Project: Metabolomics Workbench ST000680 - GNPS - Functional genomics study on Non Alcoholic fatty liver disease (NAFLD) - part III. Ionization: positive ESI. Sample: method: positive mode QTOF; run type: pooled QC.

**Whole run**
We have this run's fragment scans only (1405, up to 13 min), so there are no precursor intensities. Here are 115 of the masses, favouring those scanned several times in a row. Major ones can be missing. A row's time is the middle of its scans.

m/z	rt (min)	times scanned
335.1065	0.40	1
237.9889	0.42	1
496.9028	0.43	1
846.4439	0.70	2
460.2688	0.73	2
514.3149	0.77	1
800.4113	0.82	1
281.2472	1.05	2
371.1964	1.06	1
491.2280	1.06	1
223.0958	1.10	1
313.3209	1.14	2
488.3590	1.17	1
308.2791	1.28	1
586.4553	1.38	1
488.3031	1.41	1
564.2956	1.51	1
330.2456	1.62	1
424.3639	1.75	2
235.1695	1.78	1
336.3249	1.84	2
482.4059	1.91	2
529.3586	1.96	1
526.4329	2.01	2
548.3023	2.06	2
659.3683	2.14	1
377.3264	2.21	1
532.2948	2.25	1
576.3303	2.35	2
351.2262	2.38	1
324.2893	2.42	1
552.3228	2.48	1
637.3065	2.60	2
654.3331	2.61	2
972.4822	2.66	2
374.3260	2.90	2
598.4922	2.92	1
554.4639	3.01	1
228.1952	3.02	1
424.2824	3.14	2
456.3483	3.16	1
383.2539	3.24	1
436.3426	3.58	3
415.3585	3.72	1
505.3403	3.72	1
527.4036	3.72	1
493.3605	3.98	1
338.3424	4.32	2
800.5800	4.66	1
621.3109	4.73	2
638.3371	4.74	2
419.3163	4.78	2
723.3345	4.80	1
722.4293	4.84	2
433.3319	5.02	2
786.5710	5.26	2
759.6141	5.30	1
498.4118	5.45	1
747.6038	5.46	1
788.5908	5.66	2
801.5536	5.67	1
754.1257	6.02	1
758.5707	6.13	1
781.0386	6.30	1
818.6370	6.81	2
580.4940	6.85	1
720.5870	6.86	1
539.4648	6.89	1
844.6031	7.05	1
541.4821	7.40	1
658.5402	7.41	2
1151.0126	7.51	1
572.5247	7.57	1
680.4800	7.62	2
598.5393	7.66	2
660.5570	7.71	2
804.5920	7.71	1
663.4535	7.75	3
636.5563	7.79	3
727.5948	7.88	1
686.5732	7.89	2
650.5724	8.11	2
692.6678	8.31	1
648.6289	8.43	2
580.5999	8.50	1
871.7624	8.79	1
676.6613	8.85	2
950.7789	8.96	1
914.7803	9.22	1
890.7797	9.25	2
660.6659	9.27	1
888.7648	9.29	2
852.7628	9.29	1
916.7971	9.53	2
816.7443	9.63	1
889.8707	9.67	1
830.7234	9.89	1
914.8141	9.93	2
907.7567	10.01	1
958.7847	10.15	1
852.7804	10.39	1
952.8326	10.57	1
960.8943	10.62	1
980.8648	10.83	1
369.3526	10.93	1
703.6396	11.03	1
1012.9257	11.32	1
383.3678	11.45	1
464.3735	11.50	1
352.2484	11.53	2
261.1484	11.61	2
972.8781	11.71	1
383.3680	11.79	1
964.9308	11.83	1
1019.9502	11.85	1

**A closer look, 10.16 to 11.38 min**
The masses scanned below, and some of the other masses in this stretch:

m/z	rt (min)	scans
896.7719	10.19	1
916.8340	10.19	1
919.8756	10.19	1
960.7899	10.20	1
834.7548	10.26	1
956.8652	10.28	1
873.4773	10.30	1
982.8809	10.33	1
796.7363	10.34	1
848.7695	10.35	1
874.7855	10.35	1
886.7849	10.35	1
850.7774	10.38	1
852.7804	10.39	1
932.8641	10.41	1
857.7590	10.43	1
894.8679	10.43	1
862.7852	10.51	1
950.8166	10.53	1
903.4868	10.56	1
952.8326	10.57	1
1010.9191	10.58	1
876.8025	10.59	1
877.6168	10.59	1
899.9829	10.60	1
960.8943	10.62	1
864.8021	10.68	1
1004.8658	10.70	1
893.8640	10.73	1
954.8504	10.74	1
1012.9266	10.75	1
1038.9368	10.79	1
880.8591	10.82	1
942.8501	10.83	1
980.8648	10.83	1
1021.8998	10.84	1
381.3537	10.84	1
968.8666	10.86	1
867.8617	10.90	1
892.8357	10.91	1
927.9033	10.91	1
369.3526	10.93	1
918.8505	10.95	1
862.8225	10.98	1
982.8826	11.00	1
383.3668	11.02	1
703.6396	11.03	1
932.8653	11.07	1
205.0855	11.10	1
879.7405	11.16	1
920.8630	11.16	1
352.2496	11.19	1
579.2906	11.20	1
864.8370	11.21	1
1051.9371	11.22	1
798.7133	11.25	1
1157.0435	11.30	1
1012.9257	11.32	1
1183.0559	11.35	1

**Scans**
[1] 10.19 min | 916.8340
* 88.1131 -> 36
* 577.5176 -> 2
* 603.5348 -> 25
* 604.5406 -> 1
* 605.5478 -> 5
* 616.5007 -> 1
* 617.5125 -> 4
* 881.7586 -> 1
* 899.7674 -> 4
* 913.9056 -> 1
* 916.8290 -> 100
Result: Ion formula C58H110NO6+; adduct and structure open.

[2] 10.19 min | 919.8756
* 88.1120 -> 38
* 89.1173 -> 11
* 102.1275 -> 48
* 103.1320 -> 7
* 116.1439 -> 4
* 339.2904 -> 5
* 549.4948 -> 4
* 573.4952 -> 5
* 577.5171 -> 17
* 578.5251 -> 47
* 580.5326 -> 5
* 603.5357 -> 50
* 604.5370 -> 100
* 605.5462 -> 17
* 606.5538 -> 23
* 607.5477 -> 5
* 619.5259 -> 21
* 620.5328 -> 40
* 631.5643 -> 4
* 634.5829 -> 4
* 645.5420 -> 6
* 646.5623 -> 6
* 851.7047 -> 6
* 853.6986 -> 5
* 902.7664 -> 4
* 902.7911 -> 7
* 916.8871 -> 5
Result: Fragments with one fitting formula: 102.1275 C6H16N+, 88.1120 C5H14N+.

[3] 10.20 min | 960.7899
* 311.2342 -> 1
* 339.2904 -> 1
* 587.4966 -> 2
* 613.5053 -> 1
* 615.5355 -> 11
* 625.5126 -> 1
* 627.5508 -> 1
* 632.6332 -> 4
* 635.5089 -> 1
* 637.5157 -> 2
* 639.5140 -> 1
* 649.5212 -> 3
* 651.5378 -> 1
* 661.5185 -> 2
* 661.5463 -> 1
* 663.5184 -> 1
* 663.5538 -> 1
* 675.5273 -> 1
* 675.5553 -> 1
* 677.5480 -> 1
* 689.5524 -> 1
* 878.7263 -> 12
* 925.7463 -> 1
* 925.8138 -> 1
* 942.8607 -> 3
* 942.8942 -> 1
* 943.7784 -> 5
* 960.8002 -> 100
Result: Ion formula probably C62H104NO6+. What was isolated is the M+2 isotope of that ion.

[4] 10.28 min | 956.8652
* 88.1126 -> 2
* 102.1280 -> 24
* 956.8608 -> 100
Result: Ion formula probably C61H114NO6+. Class: Glycerolipids. A better scan would help confirm this.

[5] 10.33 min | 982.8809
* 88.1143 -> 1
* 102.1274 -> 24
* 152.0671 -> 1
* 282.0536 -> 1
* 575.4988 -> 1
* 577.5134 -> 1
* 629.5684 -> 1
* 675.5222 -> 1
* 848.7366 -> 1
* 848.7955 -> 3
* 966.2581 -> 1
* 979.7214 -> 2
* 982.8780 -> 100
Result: Ion formula probably C63H116NO6+. A better scan would help confirm this.
Assigned peaks: 629.5684 C38H77O6+; 848.7955 C58H104O3+•; 982.8780 C63H116NO6+ precursor

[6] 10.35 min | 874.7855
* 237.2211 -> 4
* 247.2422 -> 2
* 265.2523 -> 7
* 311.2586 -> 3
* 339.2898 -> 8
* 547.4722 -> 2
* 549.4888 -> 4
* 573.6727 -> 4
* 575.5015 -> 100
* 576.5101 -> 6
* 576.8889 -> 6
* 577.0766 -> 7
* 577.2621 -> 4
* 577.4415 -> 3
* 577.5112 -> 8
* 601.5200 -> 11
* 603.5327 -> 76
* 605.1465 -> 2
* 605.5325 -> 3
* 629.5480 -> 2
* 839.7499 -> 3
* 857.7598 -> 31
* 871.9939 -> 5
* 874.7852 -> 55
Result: Level 3: TG 52:3 | C55H100O6 | [M+NH4]+.
Assigned peaks: 237.2211 C16H29O+; 265.2523 C18H33O+; 339.2898 C21H39O3+; 549.4888 C35H65O4+; 575.5015 C37H67O4+; 601.5200 C39H69O4+; 603.5327 C39H71O4+; 857.7598 C55H101O6+ (loss of NH3); 874.7852 C55H104NO6+ precursor

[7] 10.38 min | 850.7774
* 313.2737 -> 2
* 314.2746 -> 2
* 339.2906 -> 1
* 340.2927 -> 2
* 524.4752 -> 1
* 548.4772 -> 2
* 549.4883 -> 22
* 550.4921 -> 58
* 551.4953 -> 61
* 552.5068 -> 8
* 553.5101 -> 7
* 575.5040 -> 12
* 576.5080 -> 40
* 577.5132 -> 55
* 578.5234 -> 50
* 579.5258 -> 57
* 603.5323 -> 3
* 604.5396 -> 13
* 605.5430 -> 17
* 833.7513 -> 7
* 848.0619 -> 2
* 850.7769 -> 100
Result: Ion formula C53H102NO6+; adduct and structure open. What was isolated is the M+2 isotope of that ion.

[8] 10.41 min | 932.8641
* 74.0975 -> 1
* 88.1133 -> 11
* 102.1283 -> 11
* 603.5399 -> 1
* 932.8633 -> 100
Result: Ion formula probably C59H114NO6+. The call may need more than this one scan.

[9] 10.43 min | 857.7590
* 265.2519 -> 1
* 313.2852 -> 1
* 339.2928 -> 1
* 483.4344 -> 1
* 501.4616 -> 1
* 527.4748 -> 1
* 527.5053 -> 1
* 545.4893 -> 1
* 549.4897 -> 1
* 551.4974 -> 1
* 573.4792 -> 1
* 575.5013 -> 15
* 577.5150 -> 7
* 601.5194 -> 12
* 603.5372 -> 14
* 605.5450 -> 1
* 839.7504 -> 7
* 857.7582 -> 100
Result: Comes out with scan 6, and together they fit one molecule, C55H100O6, as [M+NH4]+ there and [M+H]+ here. The ion is then C55H101O6+.
Assigned peaks: 265.2519 C18H33O+; 549.4897 C35H65O4+; 575.5013 C37H67O4+; 601.5194 C39H69O4+; 603.5372 C39H71O4+; 839.7504 C55H99O5+ (loss of H2O); 857.7582 C55H101O6+ precursor

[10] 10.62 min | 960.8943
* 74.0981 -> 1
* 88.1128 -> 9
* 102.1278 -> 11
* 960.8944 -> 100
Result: Ion formula probably C61H118NO6+. A better scan would help confirm this.

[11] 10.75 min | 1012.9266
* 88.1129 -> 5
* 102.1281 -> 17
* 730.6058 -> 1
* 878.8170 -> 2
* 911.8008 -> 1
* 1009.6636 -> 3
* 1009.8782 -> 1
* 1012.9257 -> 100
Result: Ion formula probably C65H122NO6+. Class: Glycerolipids. A better scan would help confirm this.
Assigned peaks: 878.8170 C55H108NO6+; 1012.9257 C65H122NO6+ precursor

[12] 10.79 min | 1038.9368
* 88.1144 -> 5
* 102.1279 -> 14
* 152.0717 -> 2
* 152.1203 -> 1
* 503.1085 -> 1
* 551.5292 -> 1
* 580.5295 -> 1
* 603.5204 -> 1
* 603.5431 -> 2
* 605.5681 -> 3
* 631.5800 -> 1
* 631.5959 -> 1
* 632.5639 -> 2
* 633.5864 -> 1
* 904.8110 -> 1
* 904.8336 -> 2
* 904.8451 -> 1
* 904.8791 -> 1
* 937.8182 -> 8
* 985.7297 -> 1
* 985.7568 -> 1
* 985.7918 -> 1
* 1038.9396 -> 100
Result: Ion formula probably C67H124NO6+. A better scan would help confirm this.
Assigned peaks: 580.5295 C36H70NO4+; 605.5681 C43H73O+; 632.5639 C40H74NO4+; 633.5864 C44H75NO+•; 904.8336 C57H110NO6+; 937.8182 C61H109O6+; 1038.9396 C67H124NO6+ precursor

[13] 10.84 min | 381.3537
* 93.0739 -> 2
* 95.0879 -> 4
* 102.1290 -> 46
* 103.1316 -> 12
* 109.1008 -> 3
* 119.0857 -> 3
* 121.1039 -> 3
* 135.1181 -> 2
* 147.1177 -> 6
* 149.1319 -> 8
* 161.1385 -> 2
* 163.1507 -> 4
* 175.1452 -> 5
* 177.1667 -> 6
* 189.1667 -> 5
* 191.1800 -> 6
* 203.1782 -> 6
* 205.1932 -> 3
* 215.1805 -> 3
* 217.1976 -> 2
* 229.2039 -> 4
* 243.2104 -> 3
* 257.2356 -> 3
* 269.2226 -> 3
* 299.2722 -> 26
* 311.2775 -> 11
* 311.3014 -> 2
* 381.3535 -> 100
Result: Fragments with one fitting formula: 149.1319 C11H17+, 119.0857 C9H11+, 109.1008 C8H13+.

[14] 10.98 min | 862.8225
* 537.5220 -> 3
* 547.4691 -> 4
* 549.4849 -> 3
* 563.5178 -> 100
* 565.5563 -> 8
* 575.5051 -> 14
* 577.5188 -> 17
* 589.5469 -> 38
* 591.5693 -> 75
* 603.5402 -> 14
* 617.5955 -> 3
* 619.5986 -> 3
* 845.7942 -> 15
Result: Ion formula C55H108NO5+; adduct and structure open.

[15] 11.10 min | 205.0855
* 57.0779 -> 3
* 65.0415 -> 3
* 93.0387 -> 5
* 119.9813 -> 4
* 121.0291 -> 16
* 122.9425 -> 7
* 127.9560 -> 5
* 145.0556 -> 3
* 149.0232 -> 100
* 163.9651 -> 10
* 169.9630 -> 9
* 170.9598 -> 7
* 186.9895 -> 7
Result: [M+H-H2O]+ of C12H14O4; probably Monobutyl phthalate, CCCCOC(=O)c1ccccc1C(=O)O or a near isomer. Class: Benzene and substituted derivatives.
Assigned peaks: 121.0291 C7H5O2+ (loss of C5H8O); 149.0232 C8H5O3+ (loss of C4H8)
Possible structures for C12H14O4 [M+H-H2O]+ (probability): Monobutyl phthalate, CCCCOC(=O)c1ccccc1C(=O)O, p=39%; other, p=61%

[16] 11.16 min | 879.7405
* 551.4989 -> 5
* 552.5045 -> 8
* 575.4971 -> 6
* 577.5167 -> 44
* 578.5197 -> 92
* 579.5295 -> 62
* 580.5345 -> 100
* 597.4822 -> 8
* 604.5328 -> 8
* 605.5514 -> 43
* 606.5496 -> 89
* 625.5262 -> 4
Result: Ion formula probably C55H100NaO6+. Another ion of the same compound would help confirm this.

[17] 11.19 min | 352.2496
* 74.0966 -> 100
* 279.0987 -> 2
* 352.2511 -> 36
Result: Ion formula C20H34NO4+; adduct and structure open. A better scan would help confirm this.
Assigned peaks: 74.0966 C4H12N+; 352.2511 C20H34NO4+ precursor

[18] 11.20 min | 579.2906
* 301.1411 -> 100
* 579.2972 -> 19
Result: Ion formula probably C32H44NaO8+. A better scan would help confirm this.
Assigned peaks: 301.1411 C16H22NaO4+; 579.2972 C32H44NaO8+ precursor

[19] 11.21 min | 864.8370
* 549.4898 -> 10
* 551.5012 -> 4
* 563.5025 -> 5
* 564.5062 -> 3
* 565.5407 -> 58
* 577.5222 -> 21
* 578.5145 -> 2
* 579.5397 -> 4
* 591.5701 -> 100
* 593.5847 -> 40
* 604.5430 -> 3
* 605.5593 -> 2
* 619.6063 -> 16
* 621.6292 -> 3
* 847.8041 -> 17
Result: Ion formula probably C55H110NO5+.
Assigned peaks: 551.5012 C35H67O4+; 591.5701 C39H75O3+; 593.5847 C39H77O3+

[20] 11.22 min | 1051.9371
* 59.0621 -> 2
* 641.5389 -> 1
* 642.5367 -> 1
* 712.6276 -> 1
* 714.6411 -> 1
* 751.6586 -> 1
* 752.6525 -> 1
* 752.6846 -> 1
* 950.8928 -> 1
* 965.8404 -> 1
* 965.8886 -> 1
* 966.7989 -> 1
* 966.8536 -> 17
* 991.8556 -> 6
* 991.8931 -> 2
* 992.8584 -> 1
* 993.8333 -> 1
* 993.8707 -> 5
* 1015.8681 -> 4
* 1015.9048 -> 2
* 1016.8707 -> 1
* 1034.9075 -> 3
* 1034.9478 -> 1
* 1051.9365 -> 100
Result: Ion formula probably C67H123N2O6+. Another ion of the same compound would help confirm this.
Assigned peaks: 714.6411 C46H84NO4+; 752.6525 C49H86NO4+; 966.8536 C62H112NO6+ (loss of C5H11N); 991.8556 C64H113NO6+•; 991.8931 C65H117NO5+•; 993.8707 C64H115NO6+•; 1034.9075 C67H120NO6+ (loss of NH3); 1051.9365 C67H123N2O6+ precursor

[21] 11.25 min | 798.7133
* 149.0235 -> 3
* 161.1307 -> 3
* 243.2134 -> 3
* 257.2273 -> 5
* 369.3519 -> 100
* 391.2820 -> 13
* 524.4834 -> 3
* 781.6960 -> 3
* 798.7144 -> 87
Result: Ion formula probably C55H92NO2+. Another ion of the same compound would help confirm this.
Assigned peaks: 257.2273 C19H29+; 369.3519 C27H45+; 798.7144 C55H92NO2+ precursor

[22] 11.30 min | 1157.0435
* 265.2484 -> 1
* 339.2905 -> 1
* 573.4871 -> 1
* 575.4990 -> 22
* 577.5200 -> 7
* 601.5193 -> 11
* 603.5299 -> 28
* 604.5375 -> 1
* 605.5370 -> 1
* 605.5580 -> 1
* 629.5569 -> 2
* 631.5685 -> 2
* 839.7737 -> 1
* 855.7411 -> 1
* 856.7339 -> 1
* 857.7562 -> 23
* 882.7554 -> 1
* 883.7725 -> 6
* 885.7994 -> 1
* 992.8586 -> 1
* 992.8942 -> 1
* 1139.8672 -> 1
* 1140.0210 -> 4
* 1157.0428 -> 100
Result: Likely formula C73H134O8 ([M+NH4]+, ion C73H138NO8+).

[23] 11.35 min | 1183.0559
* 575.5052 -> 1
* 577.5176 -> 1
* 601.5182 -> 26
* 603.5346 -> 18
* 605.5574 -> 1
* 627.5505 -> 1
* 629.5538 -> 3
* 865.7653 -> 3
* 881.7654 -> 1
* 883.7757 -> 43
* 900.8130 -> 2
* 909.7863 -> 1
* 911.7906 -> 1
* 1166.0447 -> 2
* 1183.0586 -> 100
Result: Likely formula C75H136O8 ([M+NH4]+, ion C75H140NO8+).

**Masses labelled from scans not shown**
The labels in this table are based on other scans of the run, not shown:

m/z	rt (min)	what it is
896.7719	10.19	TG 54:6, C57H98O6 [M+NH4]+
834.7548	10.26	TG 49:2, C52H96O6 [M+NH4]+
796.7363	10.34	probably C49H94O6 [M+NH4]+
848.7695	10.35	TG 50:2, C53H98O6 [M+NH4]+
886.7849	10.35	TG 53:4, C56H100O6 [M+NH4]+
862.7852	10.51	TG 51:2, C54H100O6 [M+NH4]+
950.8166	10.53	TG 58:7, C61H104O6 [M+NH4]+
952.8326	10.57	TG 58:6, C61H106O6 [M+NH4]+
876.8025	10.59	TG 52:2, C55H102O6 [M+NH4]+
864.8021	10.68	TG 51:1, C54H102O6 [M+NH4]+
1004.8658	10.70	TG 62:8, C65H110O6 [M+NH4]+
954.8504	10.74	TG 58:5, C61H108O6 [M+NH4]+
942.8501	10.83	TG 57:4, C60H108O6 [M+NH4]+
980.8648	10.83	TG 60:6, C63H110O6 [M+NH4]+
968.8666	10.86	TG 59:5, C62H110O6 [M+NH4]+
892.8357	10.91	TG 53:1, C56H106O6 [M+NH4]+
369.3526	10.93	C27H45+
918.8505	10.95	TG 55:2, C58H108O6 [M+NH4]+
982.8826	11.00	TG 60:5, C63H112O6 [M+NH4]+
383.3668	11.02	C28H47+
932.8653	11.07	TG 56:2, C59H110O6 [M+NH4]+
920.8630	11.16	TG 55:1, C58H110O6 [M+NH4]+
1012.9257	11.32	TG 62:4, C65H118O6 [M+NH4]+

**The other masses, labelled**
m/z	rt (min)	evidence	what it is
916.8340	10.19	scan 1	probably C58H110NO6+
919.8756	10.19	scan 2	not assigned
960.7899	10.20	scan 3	perhaps an isotope peak of C62H104NO6+
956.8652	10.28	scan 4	tentatively C61H114NO6+
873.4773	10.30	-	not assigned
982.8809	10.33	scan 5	tentatively C63H116NO6+
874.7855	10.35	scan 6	TG 52:3, C55H100O6 [M+NH4]+
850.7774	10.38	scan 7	perhaps an isotope peak of C53H102NO6+
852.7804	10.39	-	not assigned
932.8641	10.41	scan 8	tentatively C59H114NO6+
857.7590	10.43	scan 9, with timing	probably [M+H]+ of the molecule that gives 874.7855 (TG 52:3)
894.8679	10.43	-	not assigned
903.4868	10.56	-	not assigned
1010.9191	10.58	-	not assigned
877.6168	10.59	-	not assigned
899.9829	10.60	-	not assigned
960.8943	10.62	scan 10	tentatively C61H118NO6+
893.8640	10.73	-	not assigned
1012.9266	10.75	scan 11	tentatively C65H122NO6+
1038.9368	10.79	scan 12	tentatively C67H124NO6+
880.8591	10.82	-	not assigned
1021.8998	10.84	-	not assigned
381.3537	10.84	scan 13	not assigned
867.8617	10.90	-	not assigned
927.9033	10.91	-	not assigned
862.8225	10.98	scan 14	probably C55H108NO5+
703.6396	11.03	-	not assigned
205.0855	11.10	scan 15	likely Monobutyl phthalate or an isomer, C12H14O4 [M+H-H2O]+, usually a lab contaminant
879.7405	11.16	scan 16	tentatively C55H100NaO6+
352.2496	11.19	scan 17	probably C20H34NO4+
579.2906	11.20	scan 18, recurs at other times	tentatively C32H44NaO8+ (perhaps background, or a peak's tail)
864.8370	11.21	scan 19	tentatively C55H110NO5+
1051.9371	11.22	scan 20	tentatively C67H123N2O6+
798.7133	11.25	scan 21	tentatively C55H92NO2+
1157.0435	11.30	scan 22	probably C73H134O8 [M+NH4]+
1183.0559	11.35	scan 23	probably C75H136O8 [M+NH4]+

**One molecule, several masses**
- At 10.35 min, 2 masses probably come from one molecule, TG 52:3 (C55H100O6): 874.7855 [M+NH4]+ and 857.7590 [M+H]+.